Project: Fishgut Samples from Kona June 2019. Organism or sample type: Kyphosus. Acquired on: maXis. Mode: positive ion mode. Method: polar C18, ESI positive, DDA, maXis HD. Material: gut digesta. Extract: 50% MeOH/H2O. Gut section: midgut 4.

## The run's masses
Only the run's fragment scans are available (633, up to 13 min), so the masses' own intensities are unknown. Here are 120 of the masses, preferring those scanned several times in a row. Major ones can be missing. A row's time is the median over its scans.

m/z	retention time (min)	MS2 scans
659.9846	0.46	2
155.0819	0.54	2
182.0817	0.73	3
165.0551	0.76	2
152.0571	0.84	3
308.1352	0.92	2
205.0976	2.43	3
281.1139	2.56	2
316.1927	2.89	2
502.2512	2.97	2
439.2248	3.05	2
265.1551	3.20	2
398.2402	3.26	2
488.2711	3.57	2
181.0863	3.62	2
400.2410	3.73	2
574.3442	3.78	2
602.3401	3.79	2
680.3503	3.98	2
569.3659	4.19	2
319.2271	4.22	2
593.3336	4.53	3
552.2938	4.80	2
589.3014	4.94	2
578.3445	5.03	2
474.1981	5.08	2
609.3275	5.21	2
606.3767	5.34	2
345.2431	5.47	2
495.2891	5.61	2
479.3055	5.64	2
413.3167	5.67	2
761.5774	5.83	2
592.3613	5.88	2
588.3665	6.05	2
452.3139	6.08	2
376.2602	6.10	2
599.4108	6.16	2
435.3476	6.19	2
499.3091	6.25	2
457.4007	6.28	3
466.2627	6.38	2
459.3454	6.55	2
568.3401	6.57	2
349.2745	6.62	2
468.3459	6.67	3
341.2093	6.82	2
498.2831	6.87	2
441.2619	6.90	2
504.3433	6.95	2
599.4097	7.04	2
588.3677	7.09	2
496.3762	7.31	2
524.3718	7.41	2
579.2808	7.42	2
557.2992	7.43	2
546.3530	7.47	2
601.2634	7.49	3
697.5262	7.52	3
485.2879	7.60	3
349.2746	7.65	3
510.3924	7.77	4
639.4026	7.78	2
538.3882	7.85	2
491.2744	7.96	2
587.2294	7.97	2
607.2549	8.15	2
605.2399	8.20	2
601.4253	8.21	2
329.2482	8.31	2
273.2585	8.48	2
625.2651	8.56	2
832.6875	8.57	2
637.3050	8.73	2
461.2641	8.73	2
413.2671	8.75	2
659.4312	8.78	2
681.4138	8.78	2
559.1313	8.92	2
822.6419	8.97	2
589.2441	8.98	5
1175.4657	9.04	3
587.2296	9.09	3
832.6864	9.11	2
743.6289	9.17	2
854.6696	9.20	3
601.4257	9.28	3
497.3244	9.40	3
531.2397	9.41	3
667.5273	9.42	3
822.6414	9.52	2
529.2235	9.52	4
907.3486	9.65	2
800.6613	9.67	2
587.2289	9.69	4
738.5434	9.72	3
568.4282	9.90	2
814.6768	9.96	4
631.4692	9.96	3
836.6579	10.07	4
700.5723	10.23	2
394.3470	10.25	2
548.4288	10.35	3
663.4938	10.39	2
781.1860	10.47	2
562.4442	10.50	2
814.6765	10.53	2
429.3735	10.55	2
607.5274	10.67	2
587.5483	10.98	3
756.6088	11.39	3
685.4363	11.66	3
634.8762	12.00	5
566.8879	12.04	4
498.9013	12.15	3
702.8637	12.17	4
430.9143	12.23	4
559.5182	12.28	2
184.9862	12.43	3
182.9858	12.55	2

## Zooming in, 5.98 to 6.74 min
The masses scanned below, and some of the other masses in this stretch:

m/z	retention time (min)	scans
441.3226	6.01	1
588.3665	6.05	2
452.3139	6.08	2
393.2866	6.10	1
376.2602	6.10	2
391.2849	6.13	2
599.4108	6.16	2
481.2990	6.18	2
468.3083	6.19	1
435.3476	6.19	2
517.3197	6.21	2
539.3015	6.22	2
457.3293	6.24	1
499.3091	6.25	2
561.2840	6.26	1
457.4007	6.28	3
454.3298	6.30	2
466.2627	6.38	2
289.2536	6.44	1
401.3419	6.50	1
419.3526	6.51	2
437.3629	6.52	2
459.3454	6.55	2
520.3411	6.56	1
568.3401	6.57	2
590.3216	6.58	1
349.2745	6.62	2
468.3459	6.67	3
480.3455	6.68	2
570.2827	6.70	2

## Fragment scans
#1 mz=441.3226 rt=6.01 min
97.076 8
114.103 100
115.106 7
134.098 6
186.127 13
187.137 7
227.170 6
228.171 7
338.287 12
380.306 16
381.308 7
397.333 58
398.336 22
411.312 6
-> Losses from the precursor: CO2 to 397.333. Small ions: 114.103 C5H12N3+, 97.076 C5H9N2+.

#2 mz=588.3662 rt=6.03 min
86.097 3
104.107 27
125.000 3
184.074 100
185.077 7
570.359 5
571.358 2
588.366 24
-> [M+H]+ of PC 22:3, C30H54NO8P.
Assigned peaks: 588.366 = C30H55NO8P+ precursor | 570.359 = C30H53NO7P+ loss of H2O | 184.074 = C5H15NO4P+ | 104.107 = C5H14NO+

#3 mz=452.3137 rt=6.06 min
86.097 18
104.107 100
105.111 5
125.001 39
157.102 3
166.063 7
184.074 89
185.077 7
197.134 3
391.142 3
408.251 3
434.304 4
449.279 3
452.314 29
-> Composition C22H47NO6P+; not identified further.
Assigned peaks: 452.314 = C22H47NO6P+ precursor | 434.304 = C22H45NO5P+ loss of H2O | 184.074 = C5H15NO4P+ | 166.063 = C5H13NO3P+ | 125.001 = C2H6O4P+ | 104.107 = C5H14NO+ | 86.097 = C5H12N+

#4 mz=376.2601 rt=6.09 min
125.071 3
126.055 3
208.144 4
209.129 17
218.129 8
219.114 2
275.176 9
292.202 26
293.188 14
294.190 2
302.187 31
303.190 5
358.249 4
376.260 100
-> Composition C21H34N3O3+; not identified further. Likely class: Benzene and substituted derivatives.
Assigned peaks: 376.260 = C21H34N3O3+ precursor | 358.249 = C21H32N3O2+ loss of H2O | 302.187 = C17H24N3O2+ loss of C4H10O | 293.188 = C16H25N2O3+ loss of C5H9N | 292.202 = C16H26N3O2+ loss of C5H8O | 275.176 = C16H23N2O2+ loss of C5H11NO | 219.114 = C12H15N2O2+ loss of C9H19NO | 218.129 = C12H16N3O+ loss of C9H18O2 | 209.129 = C11H17N2O2+ loss of C10H17NO | 208.144 = C11H18N3O+ loss of C10H16O2 | 126.055 = C6H8NO2+ | 125.071 = C6H9N2O+

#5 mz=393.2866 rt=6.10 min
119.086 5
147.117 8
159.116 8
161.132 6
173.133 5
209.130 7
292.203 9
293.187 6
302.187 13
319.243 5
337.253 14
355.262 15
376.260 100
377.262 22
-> Tentative composition C21H37N4O3+.
Assigned peaks: 376.260 = C21H34N3O3+ loss of NH3 | 293.187 = C16H25N2O3+ loss of C5H12N2 | 292.203 = C16H26N3O2+ loss of C5H11NO | 209.130 = C11H17N2O2+ loss of C10H20N2O | 173.133 = C13H17+ | 161.132 = C12H17+ | 147.117 = C11H15+ | 119.086 = C9H11+
Possible structures for C21H33N3O3 [M+NH4]+ (probability): CC(C)(C)C(=O)Nc1cc(NC(=O)C(C)(C)C)cc(NC(=O)C(C)(C)C)c1 (30%) | none of these (70%)

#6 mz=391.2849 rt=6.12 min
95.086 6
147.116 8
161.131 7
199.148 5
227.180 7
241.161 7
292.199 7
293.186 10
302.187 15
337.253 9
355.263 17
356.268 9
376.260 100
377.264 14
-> Composition C24H39O4+; not identified further. Likely class: Steroids and steroid derivatives.
Assigned peaks: 376.260 = C23H36O4+• | 355.263 = C24H35O2+ loss of 2 H2O | 337.253 = C24H33O+ loss of 3 H2O | 302.187 = C19H26O3+• | 227.180 = C17H23+ loss of C7H16O4 | 95.086 = C7H11+
Possible structures (probability): Apocholic acid, CC(CCC(=O)O)C1CCC2=C3CCC4CC(O)CCC4(C)C3CC(O)C21C as [M+H]+ (28%) | Muricholic acid, CC(CCC(=O)O)C1CCC2C3C(O)C(O)C4CC(O)CCC4(C)C3CCC12C as [M+H-H2O]+ (4%) | CC(CCC(=O)O)C1CCC2C3CC(=O)C4CC(O)CCC4(C)C3CCC12C as [M+H]+ (3%) | none of these (65%)

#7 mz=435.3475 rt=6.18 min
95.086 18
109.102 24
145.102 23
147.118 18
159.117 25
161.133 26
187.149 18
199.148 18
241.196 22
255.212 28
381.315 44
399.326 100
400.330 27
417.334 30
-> Neutral formula C27H48O5 ([M+H-H2O]+); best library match Latimerol, SMILES CC(CCCC(CO)CO)C1CCC2C3C(O)CC4CC(O)CCC4(C)C3CC(O)C12C. The isomer 5beta-Bufol (CC(CCCC(C)(O)CO)C1CCC2C3C(O)CC4CC(O)CCC4(C)C3CC(O)C12C) fits about as well.
Assigned peaks: 399.326 = C27H43O2+ loss of 2 H2O | 381.315 = C27H41O+ loss of 3 H2O | 199.148 = C15H19+ | 187.149 = C14H19+ | 161.133 = C12H17+ | 159.117 = C12H15+ | 147.118 = C11H15+ | 145.102 = C11H13+ | 109.102 = C8H13+ | 95.086 = C7H11+

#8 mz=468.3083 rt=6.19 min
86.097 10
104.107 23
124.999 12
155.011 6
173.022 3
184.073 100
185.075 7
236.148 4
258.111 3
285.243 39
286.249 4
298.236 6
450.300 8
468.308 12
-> Level 3: LPC 14:0 | C22H46NO7P | [M+H]+. Branching and the place of the chain on the backbone are not determined.
Assigned peaks: 468.308 = C22H47NO7P+ precursor | 450.300 = C22H45NO6P+ loss of H2O | 285.243 = C17H33O3+ loss of C5H14NO4P | 184.073 = C5H15NO4P+ | 155.011 = C3H8O5P+ | 124.999 = C2H6O4P+ | 104.107 = C5H14NO+ | 86.097 = C5H12N+

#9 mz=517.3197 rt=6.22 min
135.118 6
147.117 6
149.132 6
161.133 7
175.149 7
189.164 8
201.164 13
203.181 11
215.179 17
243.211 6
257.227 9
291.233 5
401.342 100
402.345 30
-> Likely formula C27H48O7S ([M+H]+, ion C27H49O7S+).

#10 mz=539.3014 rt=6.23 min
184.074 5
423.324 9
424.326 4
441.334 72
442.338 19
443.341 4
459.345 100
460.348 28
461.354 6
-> Appears at about the same time as scan 9, and the two masses fit one molecule, C27H48O7S, as [M+H]+ there and [M+Na]+ here. That would make the ion C27H48NaO7S+.
Assigned peaks: 459.345 = C27H48NaO4+ loss of SO3 | 441.334 = C27H46NaO3+ loss of H2O4S

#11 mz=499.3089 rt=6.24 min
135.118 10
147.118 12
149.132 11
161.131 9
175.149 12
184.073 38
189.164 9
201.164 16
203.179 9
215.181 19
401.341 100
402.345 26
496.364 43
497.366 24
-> Unknown.

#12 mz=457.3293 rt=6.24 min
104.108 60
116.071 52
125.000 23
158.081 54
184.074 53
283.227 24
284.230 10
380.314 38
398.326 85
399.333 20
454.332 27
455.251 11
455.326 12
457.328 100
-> Small ions: 116.071 C5H10NO2+.

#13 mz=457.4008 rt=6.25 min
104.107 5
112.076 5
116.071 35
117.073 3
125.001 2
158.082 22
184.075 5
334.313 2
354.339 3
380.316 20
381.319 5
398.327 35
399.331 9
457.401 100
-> Losses from the precursor: C3H9N to 398.327. Formula candidates: C26H53N2O4+ 0.53. If right, neutral C26H52N2O4, [M+H]+. Assuming C26H53N2O4+: peaks explained: 398.327 C23H44NO4+, 380.316 C23H42NO3+, 158.082 C7H12NO3+, 116.071 C5H10NO2+, 112.076 C6H10NO+, 104.107 C5H14NO+.

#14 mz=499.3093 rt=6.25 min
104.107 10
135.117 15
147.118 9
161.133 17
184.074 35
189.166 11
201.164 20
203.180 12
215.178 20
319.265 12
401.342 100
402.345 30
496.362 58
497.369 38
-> Small ions: 161.133 C12H17+, 135.117 C10H15+, 104.107 C5H14NO+.

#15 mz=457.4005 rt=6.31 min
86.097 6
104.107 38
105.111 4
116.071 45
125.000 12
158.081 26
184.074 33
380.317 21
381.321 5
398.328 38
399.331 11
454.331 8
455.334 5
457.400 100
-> Losses from the precursor: C3H9N to 398.328. Small ions: 158.081 C7H12NO3+, 116.071 C5H10NO2+, 104.107 C5H14NO+, 86.097 C5H12N+. Commonly read as 104.107 (choline), though other structures fit. Formula candidates: C26H53N2O4+ 0.36.

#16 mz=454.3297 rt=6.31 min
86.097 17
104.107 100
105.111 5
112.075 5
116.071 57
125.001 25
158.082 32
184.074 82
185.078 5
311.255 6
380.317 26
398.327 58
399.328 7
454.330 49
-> Probably LPC O-14:0, C22H48NO6P, as [M+H]+.
Assigned peaks: 454.330 = C22H49NO6P+ precursor | 184.074 = C5H15NO4P+ | 158.082 = C7H12NO3+ | 125.001 = C2H6O4P+ | 116.071 = C5H10NO2+ | 104.107 = C5H14NO+ | 86.097 = C5H12N+

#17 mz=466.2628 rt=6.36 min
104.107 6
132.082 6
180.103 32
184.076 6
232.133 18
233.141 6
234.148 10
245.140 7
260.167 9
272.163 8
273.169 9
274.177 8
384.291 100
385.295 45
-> Small ions: 132.082 C9H10N+, 104.107 C5H14NO+.

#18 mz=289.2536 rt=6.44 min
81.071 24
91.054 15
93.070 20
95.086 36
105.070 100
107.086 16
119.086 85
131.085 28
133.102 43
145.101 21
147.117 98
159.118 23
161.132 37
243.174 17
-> Composition C20H33O+; not identified further. Likely class: Prenol lipids.
Assigned peaks: 161.132 = C12H17+ loss of C8H16O | 159.118 = C12H15+ loss of C8H18O | 147.117 = C11H15+ loss of C9H18O | 145.101 = C11H13+ loss of C9H20O | 133.102 = C10H13+ loss of C10H20O | 131.085 = C10H11+ loss of C10H22O | 119.086 = C9H11+ loss of C11H22O | 107.086 = C8H11+ loss of C12H22O | 105.070 = C8H9+ loss of C12H24O | 95.086 = C7H11+ loss of C13H22O | 93.070 = C7H9+ loss of C13H24O | 91.054 = C7H7+ loss of C13H26O | 81.071 = C6H9+
Possible structures for C20H32O [M+H]+ (probability): Ethylestrenol, CCC1(O)CCC2C3CCC4=CCCCC4C3CCC21C (11%) | none of these (89%)

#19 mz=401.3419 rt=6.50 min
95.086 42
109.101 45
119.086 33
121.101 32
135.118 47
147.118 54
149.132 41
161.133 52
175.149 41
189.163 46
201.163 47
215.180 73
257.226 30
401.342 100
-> Composition C27H45O2+; not identified further.
Assigned peaks: 401.342 = C27H45O2+ precursor | 257.226 = C19H29+ loss of C8H16O2 | 215.180 = C16H23+ loss of C11H22O2 | 189.163 = C14H21+ | 175.149 = C13H19+ | 161.133 = C12H17+ | 149.132 = C11H17+ | 147.118 = C11H15+ | 135.118 = C10H15+ | 121.101 = C9H13+ | 119.086 = C9H11+ | 109.101 = C8H13+ | 95.086 = C7H11+

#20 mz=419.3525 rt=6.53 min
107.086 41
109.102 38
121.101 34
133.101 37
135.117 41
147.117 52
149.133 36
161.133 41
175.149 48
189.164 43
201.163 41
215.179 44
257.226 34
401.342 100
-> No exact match. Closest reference: 5beta-Cholestane-3alpha,7alpha,26-triol, CC(CO)CCCC(C)C1CCC2C3C(O)CC4CC(O)CCC4(C)C3CCC12C ([M+H-H2O]+ 403.3571), shifted by +15.9949 (+O). Ion formula C27H47O3+. Likely change: an extra oxygen (hydroxylated or oxidized form). The scaffold is a hypothesis.
Assigned peaks: 401.342 = C27H45O2+ loss of H2O | 215.179 = C16H23+ | 189.164 = C14H21+ | 175.149 = C13H19+ | 161.133 = C12H17+ | 149.133 = C11H17+ | 147.117 = C11H15+ | 135.117 = C10H15+ | 133.101 = C10H13+ | 121.101 = C9H13+ | 109.102 = C8H13+ | 107.086 = C8H11+

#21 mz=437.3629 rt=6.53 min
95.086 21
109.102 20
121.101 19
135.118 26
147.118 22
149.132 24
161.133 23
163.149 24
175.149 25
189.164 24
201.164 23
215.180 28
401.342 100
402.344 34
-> Tentatively CC(CCCC(CO)CO)C1CCC2C3C(O)CC4CC(O)CCC4(C)C3CCC12C or a related isomer (C27H48O4, [M+H]+). Likely class: Steroids and steroid derivatives.
Assigned peaks: 401.342 = C27H45O2+ loss of 2 H2O | 215.180 = C16H23+ | 201.164 = C15H21+ | 189.164 = C14H21+ | 175.149 = C13H19+ | 163.149 = C12H19+ | 161.133 = C12H17+ | 149.132 = C11H17+ | 147.118 = C11H15+ | 135.118 = C10H15+ | 121.101 = C9H13+ | 109.102 = C8H13+ | 95.086 = C7H11+
Possible structures for C27H48O4 [M+H]+ (probability): CC(CCCC(CO)CO)C1CCC2C3C(O)CC4CC(O)CCC4(C)C3CCC12C (26%) | none of these (74%)

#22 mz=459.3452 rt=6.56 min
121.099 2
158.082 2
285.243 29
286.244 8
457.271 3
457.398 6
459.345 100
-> Comes out with scan 21, and the two masses fit one molecule, C27H48O4, as [M+H]+ there and [M+Na]+ here. Tentatively CC(CCCC(CO)CO)C1CCC2C3C(O)CC4CC(O)CCC4(C)C3CCC12C or a related isomer (C27H48O4, [M+Na]+). Likely class: Steroids and steroid derivatives. This ion alone may not settle the call.
Assigned peaks: 459.345 = C27H48NaO4+ precursor | 285.243 = C17H33O3+ loss of C10H15NaO

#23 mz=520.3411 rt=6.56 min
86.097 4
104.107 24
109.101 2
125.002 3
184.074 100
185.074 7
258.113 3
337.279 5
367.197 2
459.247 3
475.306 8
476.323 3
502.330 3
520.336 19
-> Level 3: LPC 18:2 | C26H50NO7P | [M+H]+.
Assigned peaks: 520.336 = C26H51NO7P+ precursor | 184.074 = C5H15NO4P+ | 104.107 = C5H14NO+ | 86.097 = C5H12N+

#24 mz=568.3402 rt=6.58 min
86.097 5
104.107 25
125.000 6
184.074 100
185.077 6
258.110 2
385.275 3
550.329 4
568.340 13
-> [M+H]+ of LPC 22:6, C30H50NO7P (rule-based lipid annotation).
Assigned peaks: 568.340 = C30H51NO7P+ precursor | 184.074 = C5H15NO4P+ | 125.000 = C2H6O4P+ | 104.107 = C5H14NO+ | 86.097 = C5H12N+

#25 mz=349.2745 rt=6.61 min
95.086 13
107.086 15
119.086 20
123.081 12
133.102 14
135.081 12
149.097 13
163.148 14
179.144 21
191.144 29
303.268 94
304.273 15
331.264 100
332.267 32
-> Likely formula C22H36O3 ([M+H]+, ion C22H37O3+).
Assigned peaks: 331.264 = C22H35O2+ loss of H2O | 303.268 = C21H35O+ loss of CH2O2 | 191.144 = C13H19O+ loss of C9H18O2 | 179.144 = C12H19O+ loss of C10H18O2 | 163.148 = C12H19+ loss of C10H18O3 | 149.097 = C10H13O+ | 135.081 = C9H11O+ | 133.102 = C10H13+ | 123.081 = C8H11O+ | 119.086 = C9H11+ | 107.086 = C8H11+ | 95.086 = C7H11+

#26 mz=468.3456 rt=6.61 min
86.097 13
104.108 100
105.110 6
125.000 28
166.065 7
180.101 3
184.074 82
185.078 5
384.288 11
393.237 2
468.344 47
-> A weak lead: LPC O-15:0, C23H50NO6P, [M+H]+.
Assigned peaks: 468.344 = C23H51NO6P+ precursor | 384.288 = C18H43NO5P+ loss of C5H8O | 184.074 = C5H15NO4P+ | 125.000 = C2H6O4P+ | 104.108 = C5H14NO+ | 86.097 = C5H12N+

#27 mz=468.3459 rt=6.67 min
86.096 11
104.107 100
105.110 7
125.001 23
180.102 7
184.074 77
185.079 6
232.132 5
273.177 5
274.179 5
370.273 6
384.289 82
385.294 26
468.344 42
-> Probably LPC O-15:0, C23H50NO6P, as [M+H]+.
Assigned peaks: 468.344 = C23H51NO6P+ precursor | 384.289 = C18H43NO5P+ loss of C5H8O | 370.273 = C17H41NO5P+ loss of C6H10O | 184.074 = C5H15NO4P+ | 180.102 = C10H14NO2+ | 125.001 = C2H6O4P+ | 104.107 = C5H14NO+ | 86.096 = C5H12N+

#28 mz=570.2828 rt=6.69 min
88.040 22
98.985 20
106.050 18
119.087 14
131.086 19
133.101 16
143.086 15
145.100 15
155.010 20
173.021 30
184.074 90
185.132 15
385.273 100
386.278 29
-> Composition C28H45NO9P+; not identified further. Likely class: Glycerophospholipids.
Assigned peaks: 185.132 = C14H17+ | 184.074 = C5H15NO4P+ | 173.021 = C3H10O6P+ | 155.010 = C3H8O5P+ | 143.086 = C11H11+ | 133.101 = C10H13+ | 131.086 = C10H11+ | 119.087 = C9H11+ | 106.050 = C3H8NO3+ | 98.985 = H4O4P+ | 88.040 = C3H6NO2+

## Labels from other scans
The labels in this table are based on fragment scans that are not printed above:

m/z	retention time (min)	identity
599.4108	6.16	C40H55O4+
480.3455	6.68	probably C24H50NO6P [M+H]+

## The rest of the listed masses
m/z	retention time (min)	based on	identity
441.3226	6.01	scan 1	unknown
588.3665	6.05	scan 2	PC 22:3, C30H54NO8P [M+H]+
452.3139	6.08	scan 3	C22H47NO6P+
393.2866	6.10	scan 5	tentatively C21H37N4O3+
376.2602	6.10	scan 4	C21H34N3O3+
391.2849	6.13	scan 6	C24H39O4+
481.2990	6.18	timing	probably [M+H-2H2O]+ of the molecule that gives 517.3197 (C27H48O7S)
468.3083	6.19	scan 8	LPC 14:0, C22H46NO7P [M+H]+
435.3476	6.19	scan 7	putatively Latimerol or an isomer, C27H48O5 [M+H-H2O]+
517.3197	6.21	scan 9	probably C27H48O7S [M+H]+
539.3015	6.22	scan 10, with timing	probably [M+Na]+ of the molecule that gives 517.3197 (C27H48O7S)
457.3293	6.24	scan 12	unknown
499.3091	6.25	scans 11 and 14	unknown
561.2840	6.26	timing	probably [M+2Na-H]+ of the molecule that gives 517.3197 (C27H48O7S)
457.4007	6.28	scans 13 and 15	unknown
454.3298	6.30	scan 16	likely LPC O-14:0, C22H48NO6P [M+H]+
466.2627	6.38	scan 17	unknown
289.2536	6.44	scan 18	C20H33O+
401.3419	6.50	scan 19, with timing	probably [M+H-2H2O]+ of the molecule that gives 437.3629 (C27H48O4)
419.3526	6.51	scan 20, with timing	probably [M+H-H2O]+ of the molecule that gives 437.3629 (C27H48O4)
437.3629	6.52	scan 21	tentatively CC(CCCC(CO)CO)C1CCC2C3C(O)CC4CC(O)CCC4(C)C3CCC12C or an isomer, C27H48O4 [M+H]+
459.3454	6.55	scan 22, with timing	probably [M+Na]+ of the molecule that gives 437.3629 (C27H48O4)
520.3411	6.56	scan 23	LPC 18:2, C26H50NO7P [M+H]+
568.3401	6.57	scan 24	LPC 22:6, C30H50NO7P [M+H]+
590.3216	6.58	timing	probably [M+Na]+ of the molecule that gives 568.3401 (LPC 22:6)
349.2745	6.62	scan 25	probably C22H36O3 [M+H]+
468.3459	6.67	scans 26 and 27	likely LPC O-15:0, C23H50NO6P [M+H]+
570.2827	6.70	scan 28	C28H45NO9P+

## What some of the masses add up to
- At 6.21 min, 4 masses probably come from one molecule, C27H48O7S: 517.3197 [M+H]+, 539.3015 [M+Na]+, 481.2990 [M+H-2H2O]+ and 561.2840 [M+2Na-H]+.
- At 6.52 min, 4 masses probably come from one molecule, tentatively CC(CCCC(CO)CO)C1CCC2C3C(O)CC4CC(O)CCC4(C)C3CCC12C or an isomer (C27H48O4): 437.3629 [M+H]+, 459.3454 [M+Na]+, 419.3526 [M+H-H2O]+ and 401.3419 [M+H-2H2O]+.
- At 6.57 min, 2 masses probably come from one molecule, LPC 22:6 (C30H50NO7P): 568.3401 [M+H]+ and 590.3216 [M+Na]+.